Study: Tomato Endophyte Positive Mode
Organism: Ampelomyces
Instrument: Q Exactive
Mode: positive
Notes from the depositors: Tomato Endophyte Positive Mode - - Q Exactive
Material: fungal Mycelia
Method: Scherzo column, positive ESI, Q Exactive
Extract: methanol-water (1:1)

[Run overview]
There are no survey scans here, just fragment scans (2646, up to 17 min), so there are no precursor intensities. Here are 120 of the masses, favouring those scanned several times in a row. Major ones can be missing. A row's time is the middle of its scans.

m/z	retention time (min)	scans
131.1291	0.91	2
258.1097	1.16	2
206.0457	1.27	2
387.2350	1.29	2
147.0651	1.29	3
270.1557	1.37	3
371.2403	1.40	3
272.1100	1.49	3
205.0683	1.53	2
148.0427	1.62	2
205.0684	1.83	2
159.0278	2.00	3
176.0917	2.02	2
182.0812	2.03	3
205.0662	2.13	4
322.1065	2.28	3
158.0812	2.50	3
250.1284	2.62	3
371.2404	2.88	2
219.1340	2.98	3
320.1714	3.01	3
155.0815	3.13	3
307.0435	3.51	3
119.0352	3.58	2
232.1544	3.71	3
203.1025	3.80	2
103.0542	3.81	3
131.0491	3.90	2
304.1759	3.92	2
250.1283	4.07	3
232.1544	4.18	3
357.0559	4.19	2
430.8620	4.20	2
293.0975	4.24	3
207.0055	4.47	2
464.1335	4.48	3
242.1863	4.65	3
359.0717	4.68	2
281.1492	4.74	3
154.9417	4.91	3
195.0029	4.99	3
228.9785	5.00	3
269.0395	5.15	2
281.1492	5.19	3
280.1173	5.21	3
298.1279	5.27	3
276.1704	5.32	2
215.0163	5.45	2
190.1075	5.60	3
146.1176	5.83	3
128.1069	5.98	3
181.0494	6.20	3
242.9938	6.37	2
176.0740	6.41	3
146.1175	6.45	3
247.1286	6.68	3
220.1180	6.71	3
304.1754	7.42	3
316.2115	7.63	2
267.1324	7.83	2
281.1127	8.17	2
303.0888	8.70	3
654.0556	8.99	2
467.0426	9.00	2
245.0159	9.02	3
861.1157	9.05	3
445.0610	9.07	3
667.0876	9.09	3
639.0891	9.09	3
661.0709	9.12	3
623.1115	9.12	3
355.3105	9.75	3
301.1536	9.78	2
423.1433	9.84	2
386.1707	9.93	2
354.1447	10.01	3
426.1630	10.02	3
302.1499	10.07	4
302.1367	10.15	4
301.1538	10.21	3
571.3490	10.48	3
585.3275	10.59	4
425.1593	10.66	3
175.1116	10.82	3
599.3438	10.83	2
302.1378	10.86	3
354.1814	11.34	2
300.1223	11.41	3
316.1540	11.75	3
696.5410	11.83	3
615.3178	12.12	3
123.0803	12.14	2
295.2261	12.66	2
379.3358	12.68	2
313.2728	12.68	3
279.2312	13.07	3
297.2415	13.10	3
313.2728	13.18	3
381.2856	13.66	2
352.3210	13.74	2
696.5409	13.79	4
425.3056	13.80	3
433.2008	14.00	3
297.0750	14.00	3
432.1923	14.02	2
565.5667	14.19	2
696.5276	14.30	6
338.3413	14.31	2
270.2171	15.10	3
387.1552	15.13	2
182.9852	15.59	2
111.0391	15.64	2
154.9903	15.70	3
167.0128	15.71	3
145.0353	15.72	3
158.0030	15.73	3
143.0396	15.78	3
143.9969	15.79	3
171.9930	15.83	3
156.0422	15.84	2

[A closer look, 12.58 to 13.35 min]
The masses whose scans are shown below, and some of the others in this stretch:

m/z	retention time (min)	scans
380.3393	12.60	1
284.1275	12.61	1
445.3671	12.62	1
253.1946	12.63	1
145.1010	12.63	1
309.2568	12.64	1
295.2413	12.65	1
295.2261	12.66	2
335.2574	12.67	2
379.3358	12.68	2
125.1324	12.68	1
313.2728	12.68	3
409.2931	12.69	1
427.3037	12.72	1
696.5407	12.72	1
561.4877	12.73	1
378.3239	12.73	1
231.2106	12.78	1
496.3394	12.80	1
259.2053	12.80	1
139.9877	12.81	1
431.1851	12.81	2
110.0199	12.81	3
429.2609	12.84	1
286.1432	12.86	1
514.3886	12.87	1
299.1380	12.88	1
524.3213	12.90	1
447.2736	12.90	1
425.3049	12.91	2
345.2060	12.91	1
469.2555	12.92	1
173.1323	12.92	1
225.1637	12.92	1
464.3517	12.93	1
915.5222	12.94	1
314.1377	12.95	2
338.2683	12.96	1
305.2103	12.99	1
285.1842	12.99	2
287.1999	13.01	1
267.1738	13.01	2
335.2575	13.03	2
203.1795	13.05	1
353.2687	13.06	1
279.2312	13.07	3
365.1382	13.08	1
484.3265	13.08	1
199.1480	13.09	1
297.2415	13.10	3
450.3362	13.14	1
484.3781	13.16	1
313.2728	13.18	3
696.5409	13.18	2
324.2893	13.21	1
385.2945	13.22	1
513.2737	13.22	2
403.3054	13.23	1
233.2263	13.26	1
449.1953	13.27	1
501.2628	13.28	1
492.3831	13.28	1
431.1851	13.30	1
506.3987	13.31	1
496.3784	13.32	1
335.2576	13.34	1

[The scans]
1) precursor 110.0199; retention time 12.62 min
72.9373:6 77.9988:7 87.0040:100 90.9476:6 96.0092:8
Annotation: Reads as inorganic or metal-containing ion. Estimated probability 0.92.

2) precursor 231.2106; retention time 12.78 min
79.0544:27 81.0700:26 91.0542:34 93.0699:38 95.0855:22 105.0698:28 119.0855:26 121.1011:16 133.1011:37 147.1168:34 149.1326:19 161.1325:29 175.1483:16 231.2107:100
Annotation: The ion is C17H27+. Estimated probability 1.00.
Peaks: 79.0544: C6H7+; 81.0700: C6H9+; 91.0542: C7H7+; 93.0699: C7H9+; 95.0855: C7H11+; 105.0698: C8H9+; 119.0855: C9H11+; 121.1011: C9H13+; 133.1011: C10H13+ (loss of C7H14); 147.1168: C11H15+ (loss of C6H12); 149.1326: C11H17+ (loss of C6H10); 161.1325: C12H17+ (loss of C5H10); 175.1483: C13H19+ (loss of C4H8); 231.2107: C17H27+ precursor

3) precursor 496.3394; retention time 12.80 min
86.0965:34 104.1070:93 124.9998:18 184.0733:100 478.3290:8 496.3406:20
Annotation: Level 3: LPC 16:0 | C24H50NO7P | [M+H]+. Branching and the place of the chain on the backbone are not determined.
Peaks: 86.0965: C5H12N+; 104.1070: C5H14NO+; 124.9998: C2H6O4P+; 184.0733: C5H15NO4P+; 478.3290: C24H49NO6P+ (loss of H2O); 496.3406: C24H51NO7P+ precursor

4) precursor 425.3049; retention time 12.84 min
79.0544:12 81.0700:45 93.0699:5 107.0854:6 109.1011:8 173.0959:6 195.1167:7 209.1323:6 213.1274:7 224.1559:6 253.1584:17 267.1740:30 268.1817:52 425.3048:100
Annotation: The ion is C28H41O3+. Estimated probability 1.00.
Peaks: 79.0544: C6H7+; 81.0700: C6H9+; 93.0699: C7H9+; 107.0854: C8H11+; 109.1011: C8H13+; 173.0959: C12H13O+; 195.1167: C15H15+; 209.1323: C16H17+; 213.1274: C15H17O+; 224.1559: C17H20+•; 253.1584: C18H21O+; 267.1740: C19H23O+; 268.1817: C19H24O+•; 425.3048: C28H41O3+ precursor

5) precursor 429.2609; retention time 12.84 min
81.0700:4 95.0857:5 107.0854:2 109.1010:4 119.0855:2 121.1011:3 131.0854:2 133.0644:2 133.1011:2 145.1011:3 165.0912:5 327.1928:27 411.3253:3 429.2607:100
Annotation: Likely formula C24H38O5 ([M+Na]+, ion C24H38NaO5+). Estimated probability 0.94.
Ranked candidates for C24H38O5 [M+Na]+: CCC(C)C(=O)OC1CC(C)CC2C=CC(C)C(CCC3CC(O)CC(=O)O3)C21, p=0.42; CCC(C)C(=O)OC1CC(C)CC2C=CCC(CCCC3CC(O)CC(=O)O3)C21, p=0.08; CCC(C)C(=O)OC12CCC(C)C=C1CCC(C)C2CCC1CC(O)CC(=O)O1, p=0.03; something else, p=0.47
Peaks: 81.0700: C6H9+; 95.0857: C7H11+; 107.0854: C8H11+; 109.1010: C8H13+; 119.0855: C9H11+; 121.1011: C9H13+; 131.0854: C10H11+; 133.0644: C9H9O+; 133.1011: C10H13+; 145.1011: C11H13+; 165.0912: C10H13O2+; 327.1928: C19H28NaO3+; 429.2607: C24H38NaO5+ precursor

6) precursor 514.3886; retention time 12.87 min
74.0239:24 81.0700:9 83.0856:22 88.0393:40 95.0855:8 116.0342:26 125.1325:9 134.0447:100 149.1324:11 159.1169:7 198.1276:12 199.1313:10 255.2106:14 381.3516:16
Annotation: The ion is C32H52NO4+. Estimated probability 0.94.
Peaks: 74.0239: C2H4NO2+; 81.0700: C6H9+; 83.0856: C6H11+; 88.0393: C3H6NO2+; 95.0855: C7H11+; 116.0342: C4H6NO3+; 125.1325: C9H17+; 134.0447: C4H8NO4+; 149.1324: C11H17+; 159.1169: C12H15+; 198.1276: C14H16N+; 255.2106: C19H27+; 381.3516: C28H45+

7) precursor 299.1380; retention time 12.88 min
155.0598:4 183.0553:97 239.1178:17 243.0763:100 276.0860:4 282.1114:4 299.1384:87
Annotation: Likely formula C17H18N2O3 ([M+H]+, ion C17H19N2O3+). Estimated probability 0.71.
Peaks: 155.0598: C10H7N2+; 183.0553: C11H7N2O+; 239.1178: C15H15N2O+ (loss of C2H4O2); 243.0763: C13H11N2O3+ (loss of C4H8); 282.1114: C17H16NO3+ (loss of NH3); 299.1384: C17H19N2O3+ precursor

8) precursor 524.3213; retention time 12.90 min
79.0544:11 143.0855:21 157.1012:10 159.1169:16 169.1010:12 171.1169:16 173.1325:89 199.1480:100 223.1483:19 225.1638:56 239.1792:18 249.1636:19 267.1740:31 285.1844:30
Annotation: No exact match. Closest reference: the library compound, CCC(C)C(=O)OC1CC(C)C=C2C(O)CC(C)C(CCC3CC(OC(C)=O)CC(=O)O3)C21 ([M+NH4]+ 482.3112), shifted by +42.0106 (+C2H2O). Likely C28H42O8, observed as [M+NH4]+. Treat the relationship as a lead only.
Peaks: 143.0855: C11H11+; 157.1012: C12H13+; 159.1169: C12H15+; 169.1010: C13H13+; 171.1169: C13H15+; 173.1325: C13H17+; 199.1480: C15H19+; 223.1483: C17H19+; 225.1638: C17H21+; 239.1792: C18H23+; 249.1636: C19H21+; 267.1740: C19H23O+; 285.1844: C19H25O2+

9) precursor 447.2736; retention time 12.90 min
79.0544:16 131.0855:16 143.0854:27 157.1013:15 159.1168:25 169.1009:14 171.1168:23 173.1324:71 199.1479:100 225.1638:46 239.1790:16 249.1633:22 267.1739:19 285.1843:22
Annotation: Likely formula C26H38O6 ([M+H]+, ion C26H39O6+). Estimated probability 0.93. Likely class: Lactones.
Ranked candidates: CCC(C)C(=O)OC1CC(C)C=C2C=CC(C)C(CCC3CC(OC(C)=O)CC(=O)O3)C21 as [M+H]+, p=0.16; CC(=O)CCC(C)C(=O)OC1CC(C)C=C2C=CC(C)C(CCC3CC(O)CC(=O)O3)C21 as [M+H]+, p=0.07; CCC(C)C(=O)OC1CC(C)C(C(C)=O)=C2C=CC(C)C(CCC3CC(O)CC(=O)O3)C21 as [M+H]+, p=0.06; CCC(C)C(=O)OC1CC(C)C=C2C(O)CC(C)C(CCC3CC(OC(C)=O)CC(=O)O3)C21 as [M+H-H2O]+, p=0.05; CCC(C)C(=O)OC1CC(C)C=C2C=CC(C)C(CCC(CC(O)CC(=O)O)OC(C)=O)C21 as [M+H-H2O]+, p=0.03; something else, p=0.63
Peaks: 79.0544: C6H7+; 131.0855: C10H11+; 143.0854: C11H11+; 157.1013: C12H13+; 159.1168: C12H15+; 169.1009: C13H13+; 171.1168: C13H15+; 173.1324: C13H17+; 199.1479: C15H19+; 225.1638: C17H21+; 239.1790: C18H23+; 267.1739: C19H23O+; 285.1843: C19H25O2+

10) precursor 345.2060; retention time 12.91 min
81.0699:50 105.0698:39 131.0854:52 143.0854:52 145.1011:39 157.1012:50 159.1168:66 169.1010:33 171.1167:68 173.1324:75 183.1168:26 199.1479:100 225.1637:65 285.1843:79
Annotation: The ion is C21H29O4+. Estimated probability 1.00.
Peaks: 81.0699: C6H9+; 105.0698: C8H9+; 131.0854: C10H11+; 143.0854: C11H11+; 145.1011: C11H13+; 157.1012: C12H13+; 159.1168: C12H15+; 169.1010: C13H13+; 171.1167: C13H15+; 173.1324: C13H17+; 183.1168: C14H15+; 199.1479: C15H19+; 225.1637: C17H21+; 285.1843: C19H25O2+ (loss of C2H4O2)

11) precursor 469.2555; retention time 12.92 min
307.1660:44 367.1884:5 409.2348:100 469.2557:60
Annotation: Comes out with scan 9, and the two masses fit one molecule, C26H38O6, as [M+H]+ there and [M+Na]+ here. [M+Na]+ of C26H38O6; best candidate, uncertain: CCC(C)C(=O)OC1CC(C)C=C2C=CC(C)C(CCC3CC(OC(C)=O)CC(=O)O3)C21. Estimated probability 0.60.
Ranked candidates for C26H38O6 [M+Na]+: CCC(C)C(=O)OC1CC(C)C=C2C=CC(C)C(CCC3CC(OC(C)=O)CC(=O)O3)C21, p=0.60; something else, p=0.40
Peaks: 307.1660: C19H24NaO2+; 367.1884: C21H28NaO4+; 409.2348: C24H34NaO4+ (loss of C2H4O2); 469.2557: C26H38NaO6+ precursor

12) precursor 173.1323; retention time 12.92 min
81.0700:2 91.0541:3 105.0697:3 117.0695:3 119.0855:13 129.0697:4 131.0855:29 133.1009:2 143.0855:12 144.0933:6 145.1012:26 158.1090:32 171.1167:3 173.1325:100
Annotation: The ion is C13H17+. Estimated probability 1.00.
Peaks: 81.0700: C6H9+ (loss of C7H8); 91.0541: C7H7+ (loss of C6H10); 105.0697: C8H9+ (loss of C5H8); 117.0695: C9H9+ (loss of C4H8); 119.0855: C9H11+ (loss of C4H6); 129.0697: C10H9+ (loss of C3H8); 131.0855: C10H11+ (loss of C3H6); 133.1009: C10H13+ (loss of C3H4); 143.0855: C11H11+ (loss of C2H6); 144.0933: C11H12+•; 145.1012: C11H13+ (loss of C2H4); 158.1090: C12H14+•; 173.1325: C13H17+ precursor

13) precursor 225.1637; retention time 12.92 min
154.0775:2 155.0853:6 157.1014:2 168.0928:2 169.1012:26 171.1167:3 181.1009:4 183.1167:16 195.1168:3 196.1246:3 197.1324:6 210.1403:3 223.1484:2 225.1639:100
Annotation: The ion is C17H21+. Estimated probability 0.99.
Peaks: 155.0853: C12H11+ (loss of C5H10); 157.1014: C12H13+ (loss of C5H8); 169.1012: C13H13+ (loss of C4H8); 171.1167: C13H15+ (loss of C4H6); 181.1009: C14H13+ (loss of C3H8); 183.1167: C14H15+ (loss of C3H6); 195.1168: C15H15+ (loss of C2H6); 196.1246: C15H16+•; 197.1324: C15H17+ (loss of C2H4); 210.1403: C16H18+•; 225.1639: C17H21+ precursor

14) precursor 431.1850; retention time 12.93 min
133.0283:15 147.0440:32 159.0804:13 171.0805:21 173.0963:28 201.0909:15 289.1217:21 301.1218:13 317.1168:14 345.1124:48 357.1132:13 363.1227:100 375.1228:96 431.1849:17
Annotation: The ion is C27H27O5+. Estimated probability 0.99.
Peaks: 133.0283: C8H5O2+; 147.0440: C9H7O2+; 159.0804: C11H11O+; 171.0805: C12H11O+; 173.0963: C12H13O+; 201.0909: C13H13O2+; 289.1217: C20H17O2+; 301.1218: C21H17O2+; 317.1168: C21H17O3+; 345.1124: C22H17O4+ (loss of C5H10O); 357.1132: C23H17O4+ (loss of C4H10O); 363.1227: C22H19O5+ (loss of C5H8); 375.1228: C23H19O5+ (loss of C4H8); 431.1849: C27H27O5+ precursor

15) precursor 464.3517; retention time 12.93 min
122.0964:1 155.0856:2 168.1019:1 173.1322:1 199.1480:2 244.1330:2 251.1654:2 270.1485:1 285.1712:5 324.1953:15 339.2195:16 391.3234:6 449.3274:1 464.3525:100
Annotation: Ion C31H46NO2+; neutral C31H45NO2, RDBE 10; structure open.
Peaks: 122.0964: C8H12N+; 155.0856: C12H11+; 168.1019: C9H14NO2+; 173.1322: C13H17+; 199.1480: C15H19+; 244.1330: C15H18NO2+; 270.1485: C17H20NO2+; 285.1712: C18H23NO2+•; 324.1953: C21H26NO2+; 339.2195: C22H29NO2+•; 391.3234: C28H41N+•; 464.3525: C31H46NO2+ precursor

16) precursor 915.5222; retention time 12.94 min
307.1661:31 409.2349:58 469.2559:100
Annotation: Elutes with scan 11, and the two masses fit one molecule, C26H38O6, as [M+Na]+ there and [2M+Na]+ here. That would make the ion C52H76NaO12+.
Peaks: 307.1661: C19H24NaO2+; 409.2349: C24H34NaO4+; 469.2559: C26H38NaO6+

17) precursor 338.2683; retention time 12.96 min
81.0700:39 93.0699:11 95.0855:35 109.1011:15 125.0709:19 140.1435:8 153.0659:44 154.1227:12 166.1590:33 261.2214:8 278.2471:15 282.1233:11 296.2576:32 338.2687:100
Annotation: The ion is C20H36NO3+. Estimated probability 1.00.
Peaks: 81.0700: C6H9+; 93.0699: C7H9+; 95.0855: C7H11+; 109.1011: C8H13+; 140.1435: C9H18N+; 154.1227: C9H16NO+; 166.1590: C11H20N+; 261.2214: C18H29O+ (loss of C2H7NO2); 278.2471: C18H32NO+ (loss of C2H4O2); 296.2576: C18H34NO2+ (loss of C2H2O); 338.2687: C20H36NO3+ precursor

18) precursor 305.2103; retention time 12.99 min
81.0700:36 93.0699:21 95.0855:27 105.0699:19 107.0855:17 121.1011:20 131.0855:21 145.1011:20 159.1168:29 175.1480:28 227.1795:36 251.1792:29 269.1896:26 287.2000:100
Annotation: Likely formula C19H28O3 ([M+H]+, ion C19H29O3+). Estimated probability 0.82.
Ranked candidates for C19H28O3 [M+H]+: CC1CCC2C(C=CC(C)C2C=CC2CC(O)CC(=O)O2)C1, p=0.14; CC1CCC2C(=CC(O)C(C)C2CCC2CC=CC(=O)O2)C1, p=0.12; something else, p=0.74
Peaks: 81.0700: C6H9+; 93.0699: C7H9+; 95.0855: C7H11+; 105.0699: C8H9+; 107.0855: C8H11+; 121.1011: C9H13+; 131.0855: C10H11+; 145.1011: C11H13+; 159.1168: C12H15+; 175.1480: C13H19+; 227.1795: C17H23+ (loss of C2H6O3); 251.1792: C19H23+ (loss of 3 H2O); 269.1896: C19H25O+ (loss of 2 H2O); 287.2000: C19H27O2+ (loss of H2O)

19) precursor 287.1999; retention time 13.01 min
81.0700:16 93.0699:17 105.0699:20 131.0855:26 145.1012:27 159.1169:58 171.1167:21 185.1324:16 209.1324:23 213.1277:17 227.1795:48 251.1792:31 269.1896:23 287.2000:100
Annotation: Comes out with scan 18, and together they fit one molecule, C19H28O3, as [M+H]+ there and [M+H-H2O]+ here. So this ion is probably C19H27O2+.
Peaks: 81.0700: C6H9+; 93.0699: C7H9+; 105.0699: C8H9+; 131.0855: C10H11+; 145.1012: C11H13+; 159.1169: C12H15+; 171.1167: C13H15+; 185.1324: C14H17+; 209.1324: C16H17+; 213.1277: C15H17O+ (loss of C4H10O); 227.1795: C17H23+ (loss of C2H4O2); 251.1792: C19H23+ (loss of 2 H2O); 269.1896: C19H25O+ (loss of H2O); 287.2000: C19H27O2+ precursor

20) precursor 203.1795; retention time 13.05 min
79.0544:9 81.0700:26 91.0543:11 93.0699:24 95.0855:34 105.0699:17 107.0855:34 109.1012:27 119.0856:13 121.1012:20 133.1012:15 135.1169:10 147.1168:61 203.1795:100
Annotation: The ion is C15H23+. Estimated probability 1.00.
Peaks: 79.0544: C6H7+; 81.0700: C6H9+; 91.0543: C7H7+; 93.0699: C7H9+; 95.0855: C7H11+; 105.0699: C8H9+ (loss of C7H14); 107.0855: C8H11+ (loss of C7H12); 109.1012: C8H13+ (loss of C7H10); 119.0856: C9H11+ (loss of C6H12); 121.1012: C9H13+ (loss of C6H10); 133.1012: C10H13+ (loss of C5H10); 135.1169: C10H15+ (loss of C5H8); 147.1168: C11H15+ (loss of C4H8); 203.1795: C15H23+ precursor

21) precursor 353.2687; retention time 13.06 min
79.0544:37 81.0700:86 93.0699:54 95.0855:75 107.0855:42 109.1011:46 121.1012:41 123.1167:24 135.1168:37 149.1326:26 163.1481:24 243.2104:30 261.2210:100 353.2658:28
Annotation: A weak lead: MG 18:3, C21H36O4, [M+H]+. Estimated probability 0.57.
Peaks: 79.0544: C6H7+; 81.0700: C6H9+; 93.0699: C7H9+; 95.0855: C7H11+; 107.0855: C8H11+; 109.1011: C8H13+; 121.1012: C9H13+; 123.1167: C9H15+; 135.1168: C10H15+; 149.1326: C11H17+; 163.1481: C12H19+; 243.2104: C18H27+; 261.2210: C18H29O+ (loss of C3H8O3); 353.2658: C21H37O4+ precursor

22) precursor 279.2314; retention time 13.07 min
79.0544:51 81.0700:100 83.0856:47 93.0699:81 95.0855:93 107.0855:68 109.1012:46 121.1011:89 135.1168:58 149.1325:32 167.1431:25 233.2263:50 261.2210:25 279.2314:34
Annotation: The ion is C18H31O2+. Estimated probability 1.00.
Peaks: 79.0544: C6H7+; 81.0700: C6H9+; 83.0856: C6H11+; 93.0699: C7H9+; 95.0855: C7H11+; 107.0855: C8H11+; 109.1012: C8H13+; 121.1011: C9H13+; 135.1168: C10H15+; 149.1325: C11H17+; 167.1431: C11H19O+; 233.2263: C17H29+ (loss of CH2O2); 261.2210: C18H29O+ (loss of H2O); 279.2314: C18H31O2+ precursor

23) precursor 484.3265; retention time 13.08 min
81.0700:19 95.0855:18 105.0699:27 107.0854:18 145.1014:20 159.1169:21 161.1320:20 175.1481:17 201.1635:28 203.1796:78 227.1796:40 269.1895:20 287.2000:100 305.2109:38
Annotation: Likely formula C26H42O7 ([M+NH4]+, ion C26H46NO7+). Estimated probability 0.95.
Ranked candidates for C26H42O7 [M+NH4]+: CCC(C)C(=O)OC1CC(C)CC2C=CC(C)C(CCC(CC(O)CC(=O)O)OC(C)=O)C21 (in silico), p=0.13; something else, p=0.87
Peaks: 81.0700: C6H9+; 95.0855: C7H11+; 105.0699: C8H9+; 107.0854: C8H11+; 145.1014: C11H13+; 159.1169: C12H15+; 161.1320: C12H17+; 175.1481: C13H19+; 201.1635: C15H21+; 203.1796: C15H23+; 227.1796: C17H23+; 305.2109: C19H29O3+

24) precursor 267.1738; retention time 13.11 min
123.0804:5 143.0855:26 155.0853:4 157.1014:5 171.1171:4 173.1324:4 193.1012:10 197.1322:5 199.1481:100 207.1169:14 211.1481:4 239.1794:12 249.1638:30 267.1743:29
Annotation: The ion is C19H23O+. Estimated probability 1.00.
Ranked candidates: C=C1C=CC2=CC(C)CCC2C1CCC1CC=CC(=O)O1 as [M+H-H2O]+, p=0.14; Cc1ccc2c(c1CCC1CC(O)CC(=O)O1)CCC(C)C2 as [M+H-2H2O]+, p=0.05; something else, p=0.81
Peaks: 123.0804: C8H11O+; 143.0855: C11H11+; 155.0853: C12H11+; 157.1014: C12H13+; 171.1171: C13H15+ (loss of C6H8O); 173.1324: C13H17+ (loss of C6H6O); 193.1012: C15H13+ (loss of C4H10O); 197.1322: C15H17+ (loss of C4H6O); 199.1481: C15H19+ (loss of C4H4O); 207.1169: C16H15+ (loss of C3H8O); 211.1481: C16H19+ (loss of C3H4O); 239.1794: C18H23+ (loss of CO); 249.1638: C19H21+ (loss of H2O); 267.1743: C19H23O+ precursor

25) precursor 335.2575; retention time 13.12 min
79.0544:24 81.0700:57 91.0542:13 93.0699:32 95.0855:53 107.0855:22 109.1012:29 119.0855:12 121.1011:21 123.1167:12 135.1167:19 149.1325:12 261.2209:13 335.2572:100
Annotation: Elutes with scan 21, and the two masses fit one molecule, C21H36O4, as [M+H]+ there and [M+H-H2O]+ here. That would make the ion C21H35O3+.
Peaks: 79.0544: C6H7+; 81.0700: C6H9+; 91.0542: C7H7+; 93.0699: C7H9+; 95.0855: C7H11+; 107.0855: C8H11+; 109.1012: C8H13+; 119.0855: C9H11+; 121.1011: C9H13+; 123.1167: C9H15+; 135.1167: C10H15+; 149.1325: C11H17+; 261.2209: C18H29O+ (loss of C3H6O2); 335.2572: C21H35O3+ precursor

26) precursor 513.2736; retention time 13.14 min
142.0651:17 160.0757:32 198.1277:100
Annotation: Small ions: 142.0651 C10H8N+. Formula candidates: C32H37N2O4+, score 0.15.

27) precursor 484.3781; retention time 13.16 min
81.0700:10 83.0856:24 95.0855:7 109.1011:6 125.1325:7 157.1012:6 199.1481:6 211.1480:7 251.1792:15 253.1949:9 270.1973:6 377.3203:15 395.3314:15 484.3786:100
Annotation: Tentative composition C31H50NO3+. Estimated probability 0.89. Likely class: Steroids and steroid derivatives.
Peaks: 81.0700: C6H9+; 83.0856: C6H11+; 95.0855: C7H11+; 109.1011: C8H13+; 125.1325: C9H17+; 157.1012: C12H13+; 199.1481: C15H19+; 211.1480: C16H19+; 251.1792: C19H23+; 253.1949: C19H25+; 270.1973: C19H26O+•; 377.3203: C28H41+; 395.3314: C28H43O+ (loss of C3H7NO2); 484.3786: C31H50NO3+ precursor

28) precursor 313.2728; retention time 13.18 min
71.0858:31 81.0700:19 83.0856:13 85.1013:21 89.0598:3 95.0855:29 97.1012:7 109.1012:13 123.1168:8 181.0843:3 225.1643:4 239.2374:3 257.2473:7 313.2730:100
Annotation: The ion is C19H37O3+. Estimated probability 1.00. Likely class: Glycerolipids.
Peaks: 71.0858: C5H11+; 81.0700: C6H9+; 83.0856: C6H11+; 85.1013: C6H13+; 95.0855: C7H11+; 97.1012: C7H13+; 109.1012: C8H13+; 123.1168: C9H15+; 239.2374: C16H31O+ (loss of C3H6O2); 257.2473: C16H33O2+ (loss of C3H4O); 313.2730: C19H37O3+ precursor

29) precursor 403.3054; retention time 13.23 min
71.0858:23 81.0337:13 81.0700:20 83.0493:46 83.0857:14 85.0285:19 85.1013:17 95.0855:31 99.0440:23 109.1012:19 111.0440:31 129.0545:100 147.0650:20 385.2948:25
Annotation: Likely formula C22H42O6 ([M+H]+, ion C22H43O6+). Estimated probability 0.72.
Ranked candidates: Span 40, CCCCCCCCCCCCCCCC(=O)OCC(O)C1OCC(O)C1O as [M+H]+, p=0.28; CCCCCCCCCCCCCCCC(=O)OC(CO)C(O)C(O)C(O)CO as [M+H-H2O]+, p=0.18; CCCCCCCCCCCCCCCC(=O)OC(C(O)CO)C(O)C(O)CO as [M+H-H2O]+, p=0.18; 2,3,4,5,6-pentahydroxyhexyl hexadecanoate, CCCCCCCCCCCCCCCC(=O)OCC(O)C(O)C(O)C(O)CO as [M+H-H2O]+, p=0.10; something else, p=0.26
Peaks: 71.0858: C5H11+; 81.0337: C5H5O+; 81.0700: C6H9+; 83.0493: C5H7O+; 83.0857: C6H11+; 85.0285: C4H5O2+; 85.1013: C6H13+; 95.0855: C7H11+; 99.0440: C5H7O2+; 109.1012: C8H13+; 111.0440: C6H7O2+; 129.0545: C6H9O3+; 147.0650: C6H11O4+; 385.2948: C22H41O5+ (loss of H2O)

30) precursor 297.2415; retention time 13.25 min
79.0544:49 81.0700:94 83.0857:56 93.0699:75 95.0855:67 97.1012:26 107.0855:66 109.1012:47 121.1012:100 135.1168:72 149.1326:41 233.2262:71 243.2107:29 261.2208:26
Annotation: The ion is C18H33O3+. Estimated probability 1.00.
Peaks: 79.0544: C6H7+; 81.0700: C6H9+; 83.0857: C6H11+; 93.0699: C7H9+; 95.0855: C7H11+; 97.1012: C7H13+; 107.0855: C8H11+; 109.1012: C8H13+; 121.1012: C9H13+; 135.1168: C10H15+; 149.1326: C11H17+; 233.2262: C17H29+ (loss of CH2O2 + H2O); 243.2107: C18H27+ (loss of 3 H2O); 261.2208: C18H29O+ (loss of 2 H2O)

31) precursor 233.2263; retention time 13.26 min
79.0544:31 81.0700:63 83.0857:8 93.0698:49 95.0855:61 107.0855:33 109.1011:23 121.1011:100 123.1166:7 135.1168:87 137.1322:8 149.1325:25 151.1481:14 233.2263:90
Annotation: The ion is C17H29+. Estimated probability 1.00.
Peaks: 79.0544: C6H7+; 81.0700: C6H9+; 83.0857: C6H11+; 93.0698: C7H9+; 95.0855: C7H11+; 107.0855: C8H11+; 109.1011: C8H13+; 121.1011: C9H13+; 123.1166: C9H15+; 135.1168: C10H15+ (loss of C7H14); 137.1322: C10H17+ (loss of C7H12); 149.1325: C11H17+ (loss of C6H12); 151.1481: C11H19+ (loss of C6H10); 233.2263: C17H29+ precursor

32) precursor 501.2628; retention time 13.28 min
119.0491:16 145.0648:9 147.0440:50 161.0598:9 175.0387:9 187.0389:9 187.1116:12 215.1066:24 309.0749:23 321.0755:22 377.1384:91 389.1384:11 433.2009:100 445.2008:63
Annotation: Losses from the precursor: C4H8 to 445.2008, C5H8 to 433.2009. Formula candidates: C32H37O5+, score 0.76. Under C32H37O5+: fragments: 445.2008 C28H29O5+, 433.2009 C27H29O5+, 389.1384 C24H21O5+, 377.1384 C23H21O5+, 321.0755 C19H13O5+, 309.0749 C18H13O5+, 215.1066 C14H15O2+, 187.1116 C13H15O+, 187.0389 C11H7O3+, 175.0387 C10H7O3+, 161.0598 C10H9O2+, 147.0440 C9H7O2+, 145.0648 C10H9O+, 119.0491 C8H7O+.

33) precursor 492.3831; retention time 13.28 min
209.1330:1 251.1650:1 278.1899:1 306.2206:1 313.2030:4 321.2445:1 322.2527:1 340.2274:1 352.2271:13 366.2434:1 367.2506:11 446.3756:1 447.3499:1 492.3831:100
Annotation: Tentative composition C33H50NO2+. Estimated probability 0.53.
Peaks: 209.1330: C16H17+; 278.1899: C20H24N+; 306.2206: C22H28N+; 313.2030: C20H27NO2+•; 322.2527: C23H32N+; 340.2274: C22H30NO2+; 352.2271: C23H30NO2+; 366.2434: C24H32NO2+; 367.2506: C24H33NO2+•; 492.3831: C33H50NO2+ precursor

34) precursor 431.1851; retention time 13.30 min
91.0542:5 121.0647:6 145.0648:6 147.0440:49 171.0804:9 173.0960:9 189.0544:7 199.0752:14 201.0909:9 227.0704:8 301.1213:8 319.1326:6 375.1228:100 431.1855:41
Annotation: Likely formula C27H26O5 ([M+H]+, ion C27H27O5+). Estimated probability 0.90.
Peaks: 91.0542: C7H7+; 121.0647: C8H9O+; 145.0648: C10H9O+; 147.0440: C9H7O2+; 171.0804: C12H11O+; 173.0960: C12H13O+; 189.0544: C11H9O3+; 199.0752: C13H11O2+; 201.0909: C13H13O2+; 227.0704: C14H11O3+; 301.1213: C21H17O2+; 319.1326: C21H19O3+; 375.1228: C23H19O5+ (loss of C4H8); 431.1855: C27H27O5+ precursor

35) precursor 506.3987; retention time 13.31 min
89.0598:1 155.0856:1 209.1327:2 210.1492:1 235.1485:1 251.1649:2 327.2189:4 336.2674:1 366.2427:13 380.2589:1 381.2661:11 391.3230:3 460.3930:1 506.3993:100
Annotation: Tentative composition C34H52NO2+. Estimated probability 0.59.
Peaks: 155.0856: C12H11+; 209.1327: C16H17+; 210.1492: C12H20NO2+; 235.1485: C18H19+; 327.2189: C21H29NO2+•; 336.2674: C24H34N+; 366.2427: C24H32NO2+; 380.2589: C25H34NO2+; 381.2661: C25H35NO2+•; 391.3230: C28H41N+•; 460.3930: C33H50N+ (loss of CH2O2); 506.3993: C34H52NO2+ precursor

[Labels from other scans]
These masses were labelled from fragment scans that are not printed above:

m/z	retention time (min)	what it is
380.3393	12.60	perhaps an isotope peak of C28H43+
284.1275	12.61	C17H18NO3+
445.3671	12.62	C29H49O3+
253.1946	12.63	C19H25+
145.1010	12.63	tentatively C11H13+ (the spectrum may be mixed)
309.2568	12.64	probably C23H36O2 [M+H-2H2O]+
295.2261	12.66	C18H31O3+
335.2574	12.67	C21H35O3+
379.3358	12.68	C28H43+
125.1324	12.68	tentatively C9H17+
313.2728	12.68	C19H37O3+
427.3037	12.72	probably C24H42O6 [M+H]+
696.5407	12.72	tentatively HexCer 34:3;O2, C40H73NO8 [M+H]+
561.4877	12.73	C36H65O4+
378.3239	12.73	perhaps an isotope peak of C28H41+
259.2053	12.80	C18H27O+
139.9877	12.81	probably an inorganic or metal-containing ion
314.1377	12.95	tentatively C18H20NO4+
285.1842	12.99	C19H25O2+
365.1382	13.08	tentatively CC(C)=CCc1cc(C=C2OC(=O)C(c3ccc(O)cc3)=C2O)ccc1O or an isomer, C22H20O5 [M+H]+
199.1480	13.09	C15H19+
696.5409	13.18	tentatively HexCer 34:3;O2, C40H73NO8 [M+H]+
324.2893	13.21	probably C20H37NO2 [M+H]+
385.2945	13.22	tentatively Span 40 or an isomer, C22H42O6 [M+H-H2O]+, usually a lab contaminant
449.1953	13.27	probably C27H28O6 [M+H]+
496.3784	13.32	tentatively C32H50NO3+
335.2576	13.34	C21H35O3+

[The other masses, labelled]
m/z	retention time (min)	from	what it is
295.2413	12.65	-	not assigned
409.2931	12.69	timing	probably [M+H-H2O]+ of the molecule that gives 427.3037 (C24H42O6)
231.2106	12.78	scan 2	C17H27+
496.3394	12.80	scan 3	LPC 16:0, C24H50NO7P [M+H]+
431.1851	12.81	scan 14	C27H27O5+
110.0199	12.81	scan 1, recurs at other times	probably an inorganic or metal-containing ion (perhaps background, or a peak's tail)
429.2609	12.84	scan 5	probably C24H38O5 [M+Na]+
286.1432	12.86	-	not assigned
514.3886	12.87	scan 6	C32H52NO4+
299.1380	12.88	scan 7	probably C17H18N2O3 [M+H]+
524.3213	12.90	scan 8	probably C28H42O8 [M+NH4]+
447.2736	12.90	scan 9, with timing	probably [M+H]+ of the molecule that gives 469.2555 (C26H38O6)
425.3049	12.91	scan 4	C28H41O3+
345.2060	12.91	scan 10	C21H29O4+
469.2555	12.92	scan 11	tentatively CCC(C)C(=O)OC1CC(C)C=C2C=CC(C)C(CCC3CC(OC(C)=O)CC(=O)O3)C21, C26H38O6 [M+Na]+
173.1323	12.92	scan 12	C13H17+
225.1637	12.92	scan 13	C17H21+
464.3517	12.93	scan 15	C31H46NO2+
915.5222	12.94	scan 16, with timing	probably [2M+Na]+ of the molecule that gives 469.2555 (C26H38O6)
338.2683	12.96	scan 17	C20H36NO3+
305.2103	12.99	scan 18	probably C19H28O3 [M+H]+
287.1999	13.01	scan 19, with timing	probably [M+H-H2O]+ of the molecule that gives 305.2103 (C19H28O3)
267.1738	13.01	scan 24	C19H23O+
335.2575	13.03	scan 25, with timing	probably [M+H-H2O]+ of the molecule that gives 353.2687 (tentatively MG 18:3)
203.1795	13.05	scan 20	C15H23+
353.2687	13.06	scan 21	tentatively MG 18:3, C21H36O4 [M+H]+
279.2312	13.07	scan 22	C18H31O2+
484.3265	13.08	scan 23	probably C26H42O7 [M+NH4]+
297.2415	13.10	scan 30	C18H33O3+
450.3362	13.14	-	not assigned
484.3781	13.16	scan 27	tentatively C31H50NO3+
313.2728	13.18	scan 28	C19H37O3+
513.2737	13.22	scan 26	not assigned
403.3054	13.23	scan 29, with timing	probably [M+H]+ of the molecule that gives 385.2945 (tentatively Span 40 or an isomer), usually a lab contaminant
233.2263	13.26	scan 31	C17H29+
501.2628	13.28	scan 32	not assigned
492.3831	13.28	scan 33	tentatively C33H50NO2+
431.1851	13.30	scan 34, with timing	probably [M+H-H2O]+ of the molecule that gives 449.1953 (C27H28O6)
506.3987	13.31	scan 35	tentatively C34H52NO2+

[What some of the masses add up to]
- At 12.72 min, 2 masses probably come from one molecule, C24H42O6: 427.3037 [M+H]+ and 409.2931 [M+H-H2O]+.
- At 12.92 min, 3 masses probably come from one molecule, tentatively CCC(C)C(=O)OC1CC(C)C=C2C=CC(C)C(CCC3CC(OC(C)=O)CC(=O)O3)C21 (C26H38O6): 469.2555 [M+Na]+, 447.2736 [M+H]+ and 915.5222 [2M+Na]+.
- At 12.99 min, 2 masses probably come from one molecule, C19H28O3: 305.2103 [M+H]+ and 287.1999 [M+H-H2O]+.
- At 13.06 min, 2 masses probably come from one molecule, tentatively MG 18:3 (C21H36O4): 353.2687 [M+H]+ and 335.2575 [M+H-H2O]+.
- At 13.22 min, 2 masses probably come from one molecule, tentatively Span 40 or an isomer (C22H42O6), usually a lab contaminant: 385.2945 [M+H-H2O]+ and 403.3054 [M+H]+.
- At 13.27 min, 2 masses probably come from one molecule, C27H28O6: 449.1953 [M+H]+ and 431.1851 [M+H-H2O]+.